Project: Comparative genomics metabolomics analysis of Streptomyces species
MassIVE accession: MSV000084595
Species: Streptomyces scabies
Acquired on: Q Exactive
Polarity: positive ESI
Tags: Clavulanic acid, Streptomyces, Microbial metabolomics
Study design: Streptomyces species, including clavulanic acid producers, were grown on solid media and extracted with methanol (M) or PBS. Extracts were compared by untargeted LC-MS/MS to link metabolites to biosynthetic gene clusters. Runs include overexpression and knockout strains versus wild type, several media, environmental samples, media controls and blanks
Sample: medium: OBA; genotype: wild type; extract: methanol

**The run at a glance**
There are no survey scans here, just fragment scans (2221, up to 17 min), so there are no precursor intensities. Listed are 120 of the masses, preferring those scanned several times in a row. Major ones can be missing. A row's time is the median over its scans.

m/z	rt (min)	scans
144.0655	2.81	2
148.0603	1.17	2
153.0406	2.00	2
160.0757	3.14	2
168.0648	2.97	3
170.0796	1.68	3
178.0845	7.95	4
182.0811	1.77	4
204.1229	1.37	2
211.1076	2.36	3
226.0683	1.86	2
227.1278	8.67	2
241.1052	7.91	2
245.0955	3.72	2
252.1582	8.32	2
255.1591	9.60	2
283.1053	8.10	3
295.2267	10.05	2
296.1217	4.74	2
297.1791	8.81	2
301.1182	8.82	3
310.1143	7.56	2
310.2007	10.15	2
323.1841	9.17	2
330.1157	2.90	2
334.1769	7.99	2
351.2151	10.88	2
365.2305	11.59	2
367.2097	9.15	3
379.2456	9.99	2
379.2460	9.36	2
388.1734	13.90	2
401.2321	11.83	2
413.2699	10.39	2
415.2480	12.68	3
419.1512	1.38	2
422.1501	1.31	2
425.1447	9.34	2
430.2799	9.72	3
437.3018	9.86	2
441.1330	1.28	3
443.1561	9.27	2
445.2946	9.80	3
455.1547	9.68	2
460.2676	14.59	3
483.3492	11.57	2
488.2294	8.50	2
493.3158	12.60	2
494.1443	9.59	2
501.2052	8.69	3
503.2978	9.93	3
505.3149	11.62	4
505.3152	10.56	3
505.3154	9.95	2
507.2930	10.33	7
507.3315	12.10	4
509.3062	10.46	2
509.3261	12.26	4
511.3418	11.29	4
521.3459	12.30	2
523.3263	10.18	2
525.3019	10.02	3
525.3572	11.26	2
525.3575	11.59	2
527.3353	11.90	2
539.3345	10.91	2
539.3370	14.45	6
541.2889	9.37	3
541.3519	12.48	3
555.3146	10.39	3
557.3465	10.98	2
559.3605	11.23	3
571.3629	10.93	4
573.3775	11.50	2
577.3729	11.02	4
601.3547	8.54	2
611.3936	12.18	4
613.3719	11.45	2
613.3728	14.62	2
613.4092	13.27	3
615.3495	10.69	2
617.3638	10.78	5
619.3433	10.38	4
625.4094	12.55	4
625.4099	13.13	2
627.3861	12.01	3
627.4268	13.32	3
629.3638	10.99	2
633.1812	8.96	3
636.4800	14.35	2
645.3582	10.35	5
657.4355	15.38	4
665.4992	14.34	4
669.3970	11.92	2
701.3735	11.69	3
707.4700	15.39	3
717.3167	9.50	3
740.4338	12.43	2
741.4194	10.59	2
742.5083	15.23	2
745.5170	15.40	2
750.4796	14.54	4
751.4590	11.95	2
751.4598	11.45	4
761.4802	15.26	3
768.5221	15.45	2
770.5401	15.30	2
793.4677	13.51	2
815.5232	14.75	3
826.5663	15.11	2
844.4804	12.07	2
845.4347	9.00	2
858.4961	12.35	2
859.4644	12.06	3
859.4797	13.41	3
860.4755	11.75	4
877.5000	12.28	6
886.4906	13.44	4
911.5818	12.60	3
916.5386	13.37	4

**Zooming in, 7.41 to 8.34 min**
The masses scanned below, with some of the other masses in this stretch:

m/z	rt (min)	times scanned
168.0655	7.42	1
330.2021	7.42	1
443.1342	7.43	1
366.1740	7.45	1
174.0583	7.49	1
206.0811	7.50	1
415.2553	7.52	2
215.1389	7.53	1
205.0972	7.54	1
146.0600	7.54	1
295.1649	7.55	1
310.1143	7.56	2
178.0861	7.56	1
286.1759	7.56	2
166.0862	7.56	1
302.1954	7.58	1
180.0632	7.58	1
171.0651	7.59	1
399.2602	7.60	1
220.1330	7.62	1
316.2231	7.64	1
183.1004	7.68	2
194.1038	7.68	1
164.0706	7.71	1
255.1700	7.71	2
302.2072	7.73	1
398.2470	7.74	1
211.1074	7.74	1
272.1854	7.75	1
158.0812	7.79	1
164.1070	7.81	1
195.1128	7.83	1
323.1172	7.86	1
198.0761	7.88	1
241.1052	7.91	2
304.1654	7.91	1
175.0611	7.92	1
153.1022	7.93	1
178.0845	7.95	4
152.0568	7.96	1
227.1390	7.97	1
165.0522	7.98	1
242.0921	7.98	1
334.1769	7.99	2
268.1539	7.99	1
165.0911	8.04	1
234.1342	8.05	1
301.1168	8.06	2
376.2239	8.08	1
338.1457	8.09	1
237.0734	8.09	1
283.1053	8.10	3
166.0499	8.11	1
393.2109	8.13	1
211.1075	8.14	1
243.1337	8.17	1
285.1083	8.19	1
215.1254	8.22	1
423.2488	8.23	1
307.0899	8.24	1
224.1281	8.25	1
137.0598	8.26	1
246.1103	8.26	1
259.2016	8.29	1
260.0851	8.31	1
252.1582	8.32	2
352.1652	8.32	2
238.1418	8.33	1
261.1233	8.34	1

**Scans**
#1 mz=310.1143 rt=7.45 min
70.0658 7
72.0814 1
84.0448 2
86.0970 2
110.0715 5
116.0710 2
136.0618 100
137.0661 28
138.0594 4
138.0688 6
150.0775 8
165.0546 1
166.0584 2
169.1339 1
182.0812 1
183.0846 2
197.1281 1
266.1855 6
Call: Likely formula C12H15N5O5 ([M+H]+, ion C12H16N5O5+). Class: Purine nucleosides.
Structure candidates for C12H15N5O5 [M+H]+, most likely first: CC(=O)OCC1OC(n2cnc3c(N)ncnc32)C(O)C1O: 21%; CC(=O)Nc1ncnc2c1ncn2C1OC(CO)C(O)C1O: 10%; not listed: 69%
Fragment ions: 150.0775: C6H8N5+; 136.0618: C5H6N5+; 110.0715: C5H8N3+; 70.0658: C4H8N+

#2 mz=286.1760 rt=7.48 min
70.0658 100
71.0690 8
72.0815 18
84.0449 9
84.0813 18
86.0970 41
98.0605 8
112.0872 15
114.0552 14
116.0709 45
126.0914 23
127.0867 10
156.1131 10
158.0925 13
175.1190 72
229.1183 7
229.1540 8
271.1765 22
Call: Likely formula C13H23N3O4 ([M+H]+, ion C13H24N3O4+).
Fragment ions: 229.1183: C10H17N2O4+ loss of C3H7N; 158.0925: C6H12N3O2+; 156.1131: C7H14N3O+; 127.0867: C6H11N2O+; 126.0914: C7H12NO+; 116.0709: C5H10NO2+; 114.0552: C5H8NO2+; 112.0872: C5H10N3+; 98.0605: C5H8NO+; 86.0970: C5H12N+; 84.0813: C5H10N+; 84.0449: C4H6NO+; 72.0815: C4H10N+; 70.0658: C4H8N+

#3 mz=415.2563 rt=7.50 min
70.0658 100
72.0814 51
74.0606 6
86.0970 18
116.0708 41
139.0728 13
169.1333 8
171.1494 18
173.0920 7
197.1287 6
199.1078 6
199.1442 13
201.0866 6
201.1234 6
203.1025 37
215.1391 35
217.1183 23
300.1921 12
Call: Likely formula C19H34N4O6 ([M+H]+, ion C19H35N4O6+).
Fragment ions: 300.1921: C14H26N3O4+; 217.1183: C9H17N2O4+; 215.1391: C10H19N2O3+; 203.1025: C8H15N2O4+; 201.1234: C9H17N2O3+; 201.0866: C8H13N2O4+; 199.1442: C10H19N2O2+; 199.1078: C9H15N2O3+; 197.1287: C10H17N2O2+; 173.0920: C7H13N2O3+; 171.1494: C9H19N2O+; 169.1333: C9H17N2O+; 116.0708: C5H10NO2+; 86.0970: C5H12N+; 74.0606: C3H8NO+; 72.0814: C4H10N+; 70.0658: C4H8N+

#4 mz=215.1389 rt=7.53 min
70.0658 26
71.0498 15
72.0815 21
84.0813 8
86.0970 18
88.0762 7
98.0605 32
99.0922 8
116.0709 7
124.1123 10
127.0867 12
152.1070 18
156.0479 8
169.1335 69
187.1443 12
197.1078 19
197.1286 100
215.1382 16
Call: Composition C10H19N2O3+; not identified further. Class: Carboxylic acids and derivatives.
Fragment ions: 215.1382: C10H19N2O3+ (precursor); 197.1286: C10H17N2O2+ loss of H2O; 187.1443: C9H19N2O2+ loss of CO; 169.1335: C9H17N2O+ loss of CH2O2; 152.1070: C9H14NO+ loss of CH5NO2; 127.0867: C6H11N2O+ loss of C4H8O2; 124.1123: C8H14N+ loss of C2H5NO3; 116.0709: C5H10NO2+ loss of C5H9NO; 99.0922: C5H11N2+; 98.0605: C5H8NO+; 88.0762: C4H10NO+; 86.0970: C5H12N+; 84.0813: C5H10N+; 72.0815: C4H10N+; 71.0498: C4H7O+; 70.0658: C4H8N+

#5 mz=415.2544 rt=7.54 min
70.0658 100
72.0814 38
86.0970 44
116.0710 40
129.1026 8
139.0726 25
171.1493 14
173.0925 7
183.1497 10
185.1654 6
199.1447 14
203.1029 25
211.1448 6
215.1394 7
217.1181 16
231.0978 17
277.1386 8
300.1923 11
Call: Likely formula C19H34N4O6 ([M+H]+, ion C19H35N4O6+).
Fragment ions: 300.1923: C14H26N3O4+; 231.0978: C9H15N2O5+; 217.1181: C9H17N2O4+; 215.1394: C10H19N2O3+; 211.1448: C11H19N2O2+; 203.1029: C8H15N2O4+; 199.1447: C10H19N2O2+; 185.1654: C10H21N2O+; 183.1497: C10H19N2O+; 173.0925: C7H13N2O3+; 171.1493: C9H19N2O+; 139.0726: C3H11N2O4+; 129.1026: C6H13N2O+; 116.0710: C5H10NO2+; 86.0970: C5H12N+; 72.0814: C4H10N+; 70.0658: C4H8N+

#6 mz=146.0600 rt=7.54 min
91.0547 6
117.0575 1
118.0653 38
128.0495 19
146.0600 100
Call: Composition C9H8NO+; not identified further. Possibly formed in the source.
Fragment ions: 146.0600: C9H8NO+ (precursor); 128.0495: C9H6N+ loss of H2O; 118.0653: C8H8N+ loss of CO; 91.0547: C7H7+ loss of C2HNO

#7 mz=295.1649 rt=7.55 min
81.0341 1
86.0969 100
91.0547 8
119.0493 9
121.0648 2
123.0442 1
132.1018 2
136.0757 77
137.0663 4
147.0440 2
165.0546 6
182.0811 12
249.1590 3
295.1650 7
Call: Level 2: Ile-Tyr | C15H22N2O4 | [M+H]+ | CCC(C)C(N)C(=O)NC(Cc1ccc(O)cc1)C(=O)O Isomers are not excluded. Class: Organic acids and derivatives > Carboxylic acids and derivatives.
Fragment ions: 295.1650: C15H23N2O4+ (precursor); 182.0811: C9H12NO3+; 165.0546: C9H9O3+; 147.0440: C9H7O2+; 136.0757: C8H10NO+; 123.0442: C7H7O2+; 119.0493: C8H7O+; 91.0547: C7H7+; 86.0969: C5H12N+

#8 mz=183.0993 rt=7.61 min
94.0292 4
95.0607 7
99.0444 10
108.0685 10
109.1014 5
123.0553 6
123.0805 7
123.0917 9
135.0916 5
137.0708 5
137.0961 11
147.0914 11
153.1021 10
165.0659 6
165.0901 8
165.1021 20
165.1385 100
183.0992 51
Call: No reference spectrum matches. Formula: undetermined. Neutral losses: C2H5NO2 to 108.0685. Low-mass fragments fit 153.1021 C8H13N2O+, 135.0916 C8H11N2+, 123.0917 C7H11N2+, 123.0553 C6H7N2O+.

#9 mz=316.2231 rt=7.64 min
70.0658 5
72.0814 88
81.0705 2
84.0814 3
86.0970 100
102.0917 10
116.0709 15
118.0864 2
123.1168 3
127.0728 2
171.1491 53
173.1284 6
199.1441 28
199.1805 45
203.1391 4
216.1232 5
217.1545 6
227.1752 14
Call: Likely formula C15H29N3O4 ([M+H]+, ion C15H30N3O4+).
Fragment ions: 227.1752: C12H23N2O2+ loss of C3H7NO2; 217.1545: C10H21N2O3+ loss of C5H9NO; 216.1232: C10H18NO4+; 203.1391: C9H19N2O3+; 199.1805: C11H23N2O+; 199.1441: C10H19N2O2+; 173.1284: C8H17N2O2+; 171.1491: C9H19N2O+; 116.0709: C5H10NO2+; 102.0917: C5H12NO+; 86.0970: C5H12N+; 72.0814: C4H10N+; 70.0658: C4H8N+

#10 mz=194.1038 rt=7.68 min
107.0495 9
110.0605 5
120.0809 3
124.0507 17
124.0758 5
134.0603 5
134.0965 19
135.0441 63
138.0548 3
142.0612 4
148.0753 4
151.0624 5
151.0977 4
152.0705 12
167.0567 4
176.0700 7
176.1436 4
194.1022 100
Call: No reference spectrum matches. Formula: undetermined. Low-mass fragments fit 152.0705 C8H10NO2+, 151.0977 C7H11N4+, 134.0965 C9H12N+, 124.0758 C7H10NO+, 124.0507 C5H6N3O+.

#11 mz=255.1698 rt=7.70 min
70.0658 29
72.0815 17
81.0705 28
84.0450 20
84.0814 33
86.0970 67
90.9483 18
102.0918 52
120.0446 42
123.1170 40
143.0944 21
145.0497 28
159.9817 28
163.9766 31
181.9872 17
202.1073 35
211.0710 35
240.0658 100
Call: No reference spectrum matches. Formula: undetermined. Low-mass fragments fit 123.1170 C9H15+, 102.0918 C5H12NO+, 86.0970 C5H12N+, 84.0450 C4H6NO+, 81.0705 C6H9+.

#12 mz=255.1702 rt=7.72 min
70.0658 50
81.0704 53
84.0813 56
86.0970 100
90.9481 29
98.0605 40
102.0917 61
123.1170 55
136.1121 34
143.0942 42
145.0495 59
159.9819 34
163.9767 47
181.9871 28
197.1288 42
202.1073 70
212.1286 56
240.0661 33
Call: Composition C13H23N2O3+; not identified further. This ion alone may not settle the call.
Fragment ions: 212.1286: C11H18NO3+ loss of C2H5N; 197.1288: C10H17N2O2+ loss of C3H6O; 136.1121: C9H14N+; 123.1170: C9H15+; 102.0917: C5H12NO+; 98.0605: C5H8NO+; 86.0970: C5H12N+; 84.0813: C5H10N+; 81.0704: C6H9+; 70.0658: C4H8N+

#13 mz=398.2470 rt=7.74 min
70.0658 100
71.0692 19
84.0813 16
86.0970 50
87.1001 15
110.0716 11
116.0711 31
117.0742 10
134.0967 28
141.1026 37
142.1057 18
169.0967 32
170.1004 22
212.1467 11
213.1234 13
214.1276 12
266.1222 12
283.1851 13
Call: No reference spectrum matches. Formula: undetermined. Low-mass fragments fit 141.1026 C7H13N2O+, 134.0967 C9H12N+, 116.0711 C5H10NO2+, 110.0716 C5H8N3+, 86.0970 C5H12N+, 84.0813 C5H10N+.

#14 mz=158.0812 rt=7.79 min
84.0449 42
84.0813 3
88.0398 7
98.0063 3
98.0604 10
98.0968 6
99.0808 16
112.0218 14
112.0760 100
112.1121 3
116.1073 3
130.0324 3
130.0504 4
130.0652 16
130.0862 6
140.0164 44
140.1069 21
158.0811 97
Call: Composition C7H12NO3+; not identified further.
Structure candidates, most likely first: 2-(ethylamino)pentanedioic acid, CCNC(CCC(=O)O)C(=O)O as [M+H-H2O]+: 10%; 1-ethyl-5-oxopyrrolidine-2-carboxylic acid, CCN1C(=O)CCC1C(=O)O as [M+H]+: 6%; not listed: 84%
Fragment ions: 158.0811: C7H12NO3+ (precursor); 130.0862: C6H12NO2+ loss of CO; 112.0760: C6H10NO+ loss of CH2O2; 99.0808: C6H11O+ loss of CHNO2; 98.0604: C5H8NO+ loss of C2H4O2; 88.0398: C3H6NO2+ loss of C4H6O; 84.0449: C4H6NO+ loss of C3H6O2

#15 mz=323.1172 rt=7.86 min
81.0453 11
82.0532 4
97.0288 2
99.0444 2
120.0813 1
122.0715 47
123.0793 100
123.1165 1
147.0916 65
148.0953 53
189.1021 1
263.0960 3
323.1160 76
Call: Composition C14H19N4O3S+; not identified further.
Structure candidates, most likely first: Cc1ncc(C[n+]2csc(CCOC(=O)CO)c2C)c(N)n1 as [M]+: 25%; CC(=O)OCCc1sc(=O)n(Cc2cnc(C)nc2N)c1C as [M+H]+ (in silico): 4%; not listed: 71%
Fragment ions: 323.1160: C14H19N4O3S+ (precursor); 147.0916: C9H11N2+; 123.0793: C6H9N3+•; 122.0715: C6H8N3+; 81.0453: C4H5N2+

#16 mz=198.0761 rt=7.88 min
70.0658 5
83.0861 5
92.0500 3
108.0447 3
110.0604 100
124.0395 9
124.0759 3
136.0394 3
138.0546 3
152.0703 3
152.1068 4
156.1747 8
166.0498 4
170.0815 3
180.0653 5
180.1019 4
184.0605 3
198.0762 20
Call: Likely formula C9H11NO4 ([M+H]+, ion C9H12NO4+).
Structure candidates for C9H11NO4 [M+H]+, most likely first: 2,3-dihydroxy-N-(4-hydroxyphenyl)propanamide, O=C(Nc1ccc(O)cc1)C(O)CO: 8%; 2-hydroxyethyl 5-amino-2-hydroxybenzoate, Nc1ccc(O)c(C(=O)OCCO)c1: 5%; not listed: 87%
Fragment ions: 198.0762: C9H12NO4+ (precursor); 180.0653: C9H10NO3+ loss of H2O; 124.0395: C6H6NO2+ loss of C3H6O2; 110.0604: C6H8NO+ loss of C3H4O3; 83.0861: C6H11+; 70.0658: C4H8N+

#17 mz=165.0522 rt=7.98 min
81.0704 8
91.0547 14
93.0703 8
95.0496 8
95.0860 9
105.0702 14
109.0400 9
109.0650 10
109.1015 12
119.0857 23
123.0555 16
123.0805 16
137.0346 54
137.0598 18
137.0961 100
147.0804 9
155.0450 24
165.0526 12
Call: Composition C7H10NaO3+; not identified further. This ion alone may not settle the call. Much of the strong signal is not assigned to this ion.

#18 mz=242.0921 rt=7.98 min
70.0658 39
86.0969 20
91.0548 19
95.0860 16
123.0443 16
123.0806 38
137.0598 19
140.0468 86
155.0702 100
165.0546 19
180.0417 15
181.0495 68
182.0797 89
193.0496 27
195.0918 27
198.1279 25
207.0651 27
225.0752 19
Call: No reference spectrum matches. Formula: undetermined. Low-mass fragments fit 137.0598 C8H9O2+, 123.0806 C8H11O+, 123.0443 C7H7O2+, 95.0860 C7H11+, 91.0548 C7H7+, 86.0969 C5H12N+.

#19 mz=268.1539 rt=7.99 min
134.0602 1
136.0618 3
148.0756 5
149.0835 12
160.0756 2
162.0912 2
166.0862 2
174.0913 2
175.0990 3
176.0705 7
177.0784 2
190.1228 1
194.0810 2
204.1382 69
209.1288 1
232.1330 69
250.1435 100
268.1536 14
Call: Likely formula C14H21NO4 ([M+H]+, ion C14H22NO4+).
Fragment ions: 268.1536: C14H22NO4+ (precursor); 250.1435: C14H20NO3+ loss of H2O; 232.1330: C14H18NO2+ loss of 2 H2O; 204.1382: C13H18NO+ loss of CH2O2 + H2O; 149.0835: C9H11NO+•; 148.0756: C9H10NO+

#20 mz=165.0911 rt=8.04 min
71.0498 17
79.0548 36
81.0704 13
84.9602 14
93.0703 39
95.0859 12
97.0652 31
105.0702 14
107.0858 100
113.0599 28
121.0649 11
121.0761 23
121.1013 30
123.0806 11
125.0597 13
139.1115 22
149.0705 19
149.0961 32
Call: Composition C10H13O2+; not identified further.
Fragment ions: 125.0597: C7H9O2+ loss of C3H4; 123.0806: C8H11O+ loss of C2H2O; 121.1013: C9H13+ loss of CO2; 121.0649: C8H9O+ loss of C2H4O; 113.0599: C6H9O2+ loss of C4H4; 107.0858: C8H11+ loss of C2H2O2; 105.0702: C8H9+ loss of C2H4O2; 97.0652: C6H9O+ loss of C4H4O; 95.0859: C7H11+ loss of C3H2O2; 93.0703: C7H9+ loss of C3H4O2; 81.0704: C6H9+ loss of C4H4O2; 79.0548: C6H7+ loss of C4H6O2; 71.0498: C4H7O+ loss of C6H6O

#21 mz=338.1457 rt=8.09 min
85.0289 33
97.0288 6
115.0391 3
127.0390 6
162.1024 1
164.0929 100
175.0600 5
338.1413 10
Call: Likely formula C14H19N5O5 ([M+H]+, ion C14H20N5O5+). Class: Purine nucleosides.
Fragment ions: 175.0600: C7H11O5+; 127.0390: C6H7O3+; 97.0288: C5H5O2+; 85.0289: C4H5O2+

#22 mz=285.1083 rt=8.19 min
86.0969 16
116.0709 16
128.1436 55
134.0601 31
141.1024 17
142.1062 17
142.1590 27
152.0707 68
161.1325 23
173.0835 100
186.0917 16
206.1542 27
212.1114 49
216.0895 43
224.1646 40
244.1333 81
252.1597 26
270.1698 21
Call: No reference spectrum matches. Formula: undetermined. Low-mass fragments fit 161.1325 C12H17+, 152.0707 C8H10NO2+, 141.1024 C7H13N2O+, 116.0709 C5H10NO2+, 86.0969 C5H12N+.

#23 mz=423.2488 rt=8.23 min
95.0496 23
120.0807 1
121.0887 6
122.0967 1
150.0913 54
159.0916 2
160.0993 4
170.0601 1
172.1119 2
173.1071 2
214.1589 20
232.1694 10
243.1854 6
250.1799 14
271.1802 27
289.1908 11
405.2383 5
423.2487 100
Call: Ion formula probably C22H35N2O6+.
Fragment ions: 423.2487: C22H35N2O6+ (precursor); 405.2383: C22H33N2O5+ loss of H2O; 289.1908: C17H25N2O2+; 271.1802: C17H23N2O+; 250.1799: C15H24NO2+; 243.1854: C16H23N2+; 232.1694: C15H22NO+; 214.1589: C15H20N+; 150.0913: C9H12NO+; 121.0887: C8H11N+•; 95.0496: C6H7O+

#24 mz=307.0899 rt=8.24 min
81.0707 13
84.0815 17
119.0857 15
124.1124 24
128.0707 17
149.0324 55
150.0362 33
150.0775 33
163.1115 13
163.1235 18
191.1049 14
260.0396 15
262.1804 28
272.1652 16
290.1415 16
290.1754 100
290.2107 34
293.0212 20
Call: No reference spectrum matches. Formula: undetermined. Low-mass fragments fit 150.0775 C6H8N5+, 128.0707 C6H10NO2+, 124.1124 C8H14N+.

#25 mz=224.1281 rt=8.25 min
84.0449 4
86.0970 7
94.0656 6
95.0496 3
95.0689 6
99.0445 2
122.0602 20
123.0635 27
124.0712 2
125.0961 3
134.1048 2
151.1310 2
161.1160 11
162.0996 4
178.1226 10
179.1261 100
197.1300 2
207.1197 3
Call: Ion formula probably C12H18NO3+. Much of the strong signal is not assigned to this ion.

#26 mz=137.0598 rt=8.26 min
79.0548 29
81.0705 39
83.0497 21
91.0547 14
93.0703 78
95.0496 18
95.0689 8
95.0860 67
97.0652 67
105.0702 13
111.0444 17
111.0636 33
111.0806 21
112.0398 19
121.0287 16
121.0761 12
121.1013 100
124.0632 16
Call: Ion formula probably C8H9O2+.
Fragment ions: 121.0287: C7H5O2+ loss of CH4; 111.0444: C6H7O2+ loss of C2H2; 95.0496: C6H7O+ loss of C2H2O; 93.0703: C7H9+ loss of CO2; 91.0547: C7H7+ loss of CH2O2; 83.0497: C5H7O+ loss of C3H2O; 81.0705: C6H9+ loss of C2O2; 79.0548: C6H7+ loss of C2H2O2

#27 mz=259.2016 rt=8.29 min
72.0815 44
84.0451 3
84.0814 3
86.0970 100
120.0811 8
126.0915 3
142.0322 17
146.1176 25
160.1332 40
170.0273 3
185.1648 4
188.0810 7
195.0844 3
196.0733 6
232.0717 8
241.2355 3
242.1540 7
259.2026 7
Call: Likely formula C13H26N2O3 ([M+H]+, ion C13H27N2O3+). Class: Carboxylic acids and derivatives.
Structure candidates for C13H26N2O3 [M+H]+, most likely first: CCOC(=O)C(NC(=O)C(N)C(C)C)C(C)CC (in silico): 13%; not listed: 87%
Fragment ions: 259.2026: C13H27N2O3+ (precursor); 160.1332: C8H18NO2+ loss of C5H9NO; 146.1176: C7H16NO2+; 120.0811: C8H10N+; 86.0970: C5H12N+; 72.0815: C4H10N+

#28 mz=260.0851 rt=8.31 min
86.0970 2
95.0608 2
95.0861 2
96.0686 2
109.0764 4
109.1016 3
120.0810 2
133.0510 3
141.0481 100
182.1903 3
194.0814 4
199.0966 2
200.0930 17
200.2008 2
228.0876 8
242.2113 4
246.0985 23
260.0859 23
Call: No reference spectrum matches. Candidate ion formulas, none certain: C13H14N3OS+, score 0.63. If right, neutral C13H13N3OS, [M+H]+.

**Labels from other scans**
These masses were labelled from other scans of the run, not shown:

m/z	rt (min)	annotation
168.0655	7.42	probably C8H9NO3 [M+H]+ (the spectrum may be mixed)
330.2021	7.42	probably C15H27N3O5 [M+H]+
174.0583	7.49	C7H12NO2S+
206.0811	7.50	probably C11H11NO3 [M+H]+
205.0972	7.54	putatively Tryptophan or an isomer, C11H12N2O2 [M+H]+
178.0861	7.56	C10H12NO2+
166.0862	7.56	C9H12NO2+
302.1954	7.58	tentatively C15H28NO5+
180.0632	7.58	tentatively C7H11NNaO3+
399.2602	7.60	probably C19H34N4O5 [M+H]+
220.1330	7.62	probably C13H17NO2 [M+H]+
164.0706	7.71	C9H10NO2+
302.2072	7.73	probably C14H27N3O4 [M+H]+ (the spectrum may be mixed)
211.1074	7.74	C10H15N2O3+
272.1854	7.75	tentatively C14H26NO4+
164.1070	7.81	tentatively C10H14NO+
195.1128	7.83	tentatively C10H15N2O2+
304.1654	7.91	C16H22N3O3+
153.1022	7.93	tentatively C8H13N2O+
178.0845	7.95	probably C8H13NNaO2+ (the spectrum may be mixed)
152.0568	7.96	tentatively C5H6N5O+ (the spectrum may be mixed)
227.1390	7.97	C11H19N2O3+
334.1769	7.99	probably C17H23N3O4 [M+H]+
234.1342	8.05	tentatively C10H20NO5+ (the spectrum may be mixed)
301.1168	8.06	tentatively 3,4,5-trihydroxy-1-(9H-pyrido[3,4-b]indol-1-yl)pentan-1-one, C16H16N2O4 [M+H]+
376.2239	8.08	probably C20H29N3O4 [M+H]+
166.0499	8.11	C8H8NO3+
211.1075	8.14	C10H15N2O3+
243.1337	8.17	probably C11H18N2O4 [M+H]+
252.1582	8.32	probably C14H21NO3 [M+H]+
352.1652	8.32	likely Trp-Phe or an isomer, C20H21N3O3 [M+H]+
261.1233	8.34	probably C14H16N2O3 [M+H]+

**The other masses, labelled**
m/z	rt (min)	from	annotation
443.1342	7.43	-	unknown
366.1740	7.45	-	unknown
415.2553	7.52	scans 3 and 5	probably C19H34N4O6 [M+H]+
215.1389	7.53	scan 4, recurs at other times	C10H19N2O3+ (perhaps background, or a peak's tail)
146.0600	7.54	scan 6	C9H8NO+
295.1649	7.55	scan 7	putatively Ile-Tyr or an isomer, C15H22N2O4 [M+H]+
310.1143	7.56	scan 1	probably C12H15N5O5 [M+H]+
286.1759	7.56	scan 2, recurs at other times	probably C13H23N3O4 [M+H]+ (perhaps background, or a peak's tail)
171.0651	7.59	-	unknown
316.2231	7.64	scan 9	probably C15H29N3O4 [M+H]+
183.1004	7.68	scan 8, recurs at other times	unknown (perhaps background, or a peak's tail)
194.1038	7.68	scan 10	unknown
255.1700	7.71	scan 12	probably C13H23N2O3+
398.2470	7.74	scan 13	unknown
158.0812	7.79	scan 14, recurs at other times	C7H12NO3+ (perhaps background, or a peak's tail)
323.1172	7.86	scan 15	C14H19N4O3S+
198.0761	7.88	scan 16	probably C9H11NO4 [M+H]+
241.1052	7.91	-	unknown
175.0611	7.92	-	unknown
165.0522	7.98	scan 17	probably C7H10NaO3+ (the spectrum may be mixed)
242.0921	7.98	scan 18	unknown
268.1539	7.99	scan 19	probably C14H21NO4 [M+H]+
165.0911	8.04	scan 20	C10H13O2+
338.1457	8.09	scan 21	probably C14H19N5O5 [M+H]+
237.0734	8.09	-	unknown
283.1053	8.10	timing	probably [M+H-H2O]+ of the molecule that gives 301.1168 (C16H16N2O4)
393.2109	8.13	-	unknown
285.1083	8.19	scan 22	unknown
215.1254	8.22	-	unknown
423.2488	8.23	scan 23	tentatively C22H35N2O6+
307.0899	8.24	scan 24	unknown
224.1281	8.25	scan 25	tentatively C12H18NO3+ (the spectrum may be mixed)
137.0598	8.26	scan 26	tentatively C8H9O2+
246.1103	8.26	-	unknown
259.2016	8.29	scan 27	probably C13H26N2O3 [M+H]+
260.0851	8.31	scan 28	unknown
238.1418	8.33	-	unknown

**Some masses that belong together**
- At 8.06 min, 2 masses probably come from one molecule, tentatively 3,4,5-trihydroxy-1-(9H-pyrido[3,4-b]indol-1-yl)pentan-1-one (C16H16N2O4): 301.1168 [M+H]+ and 283.1053 [M+H-H2O]+.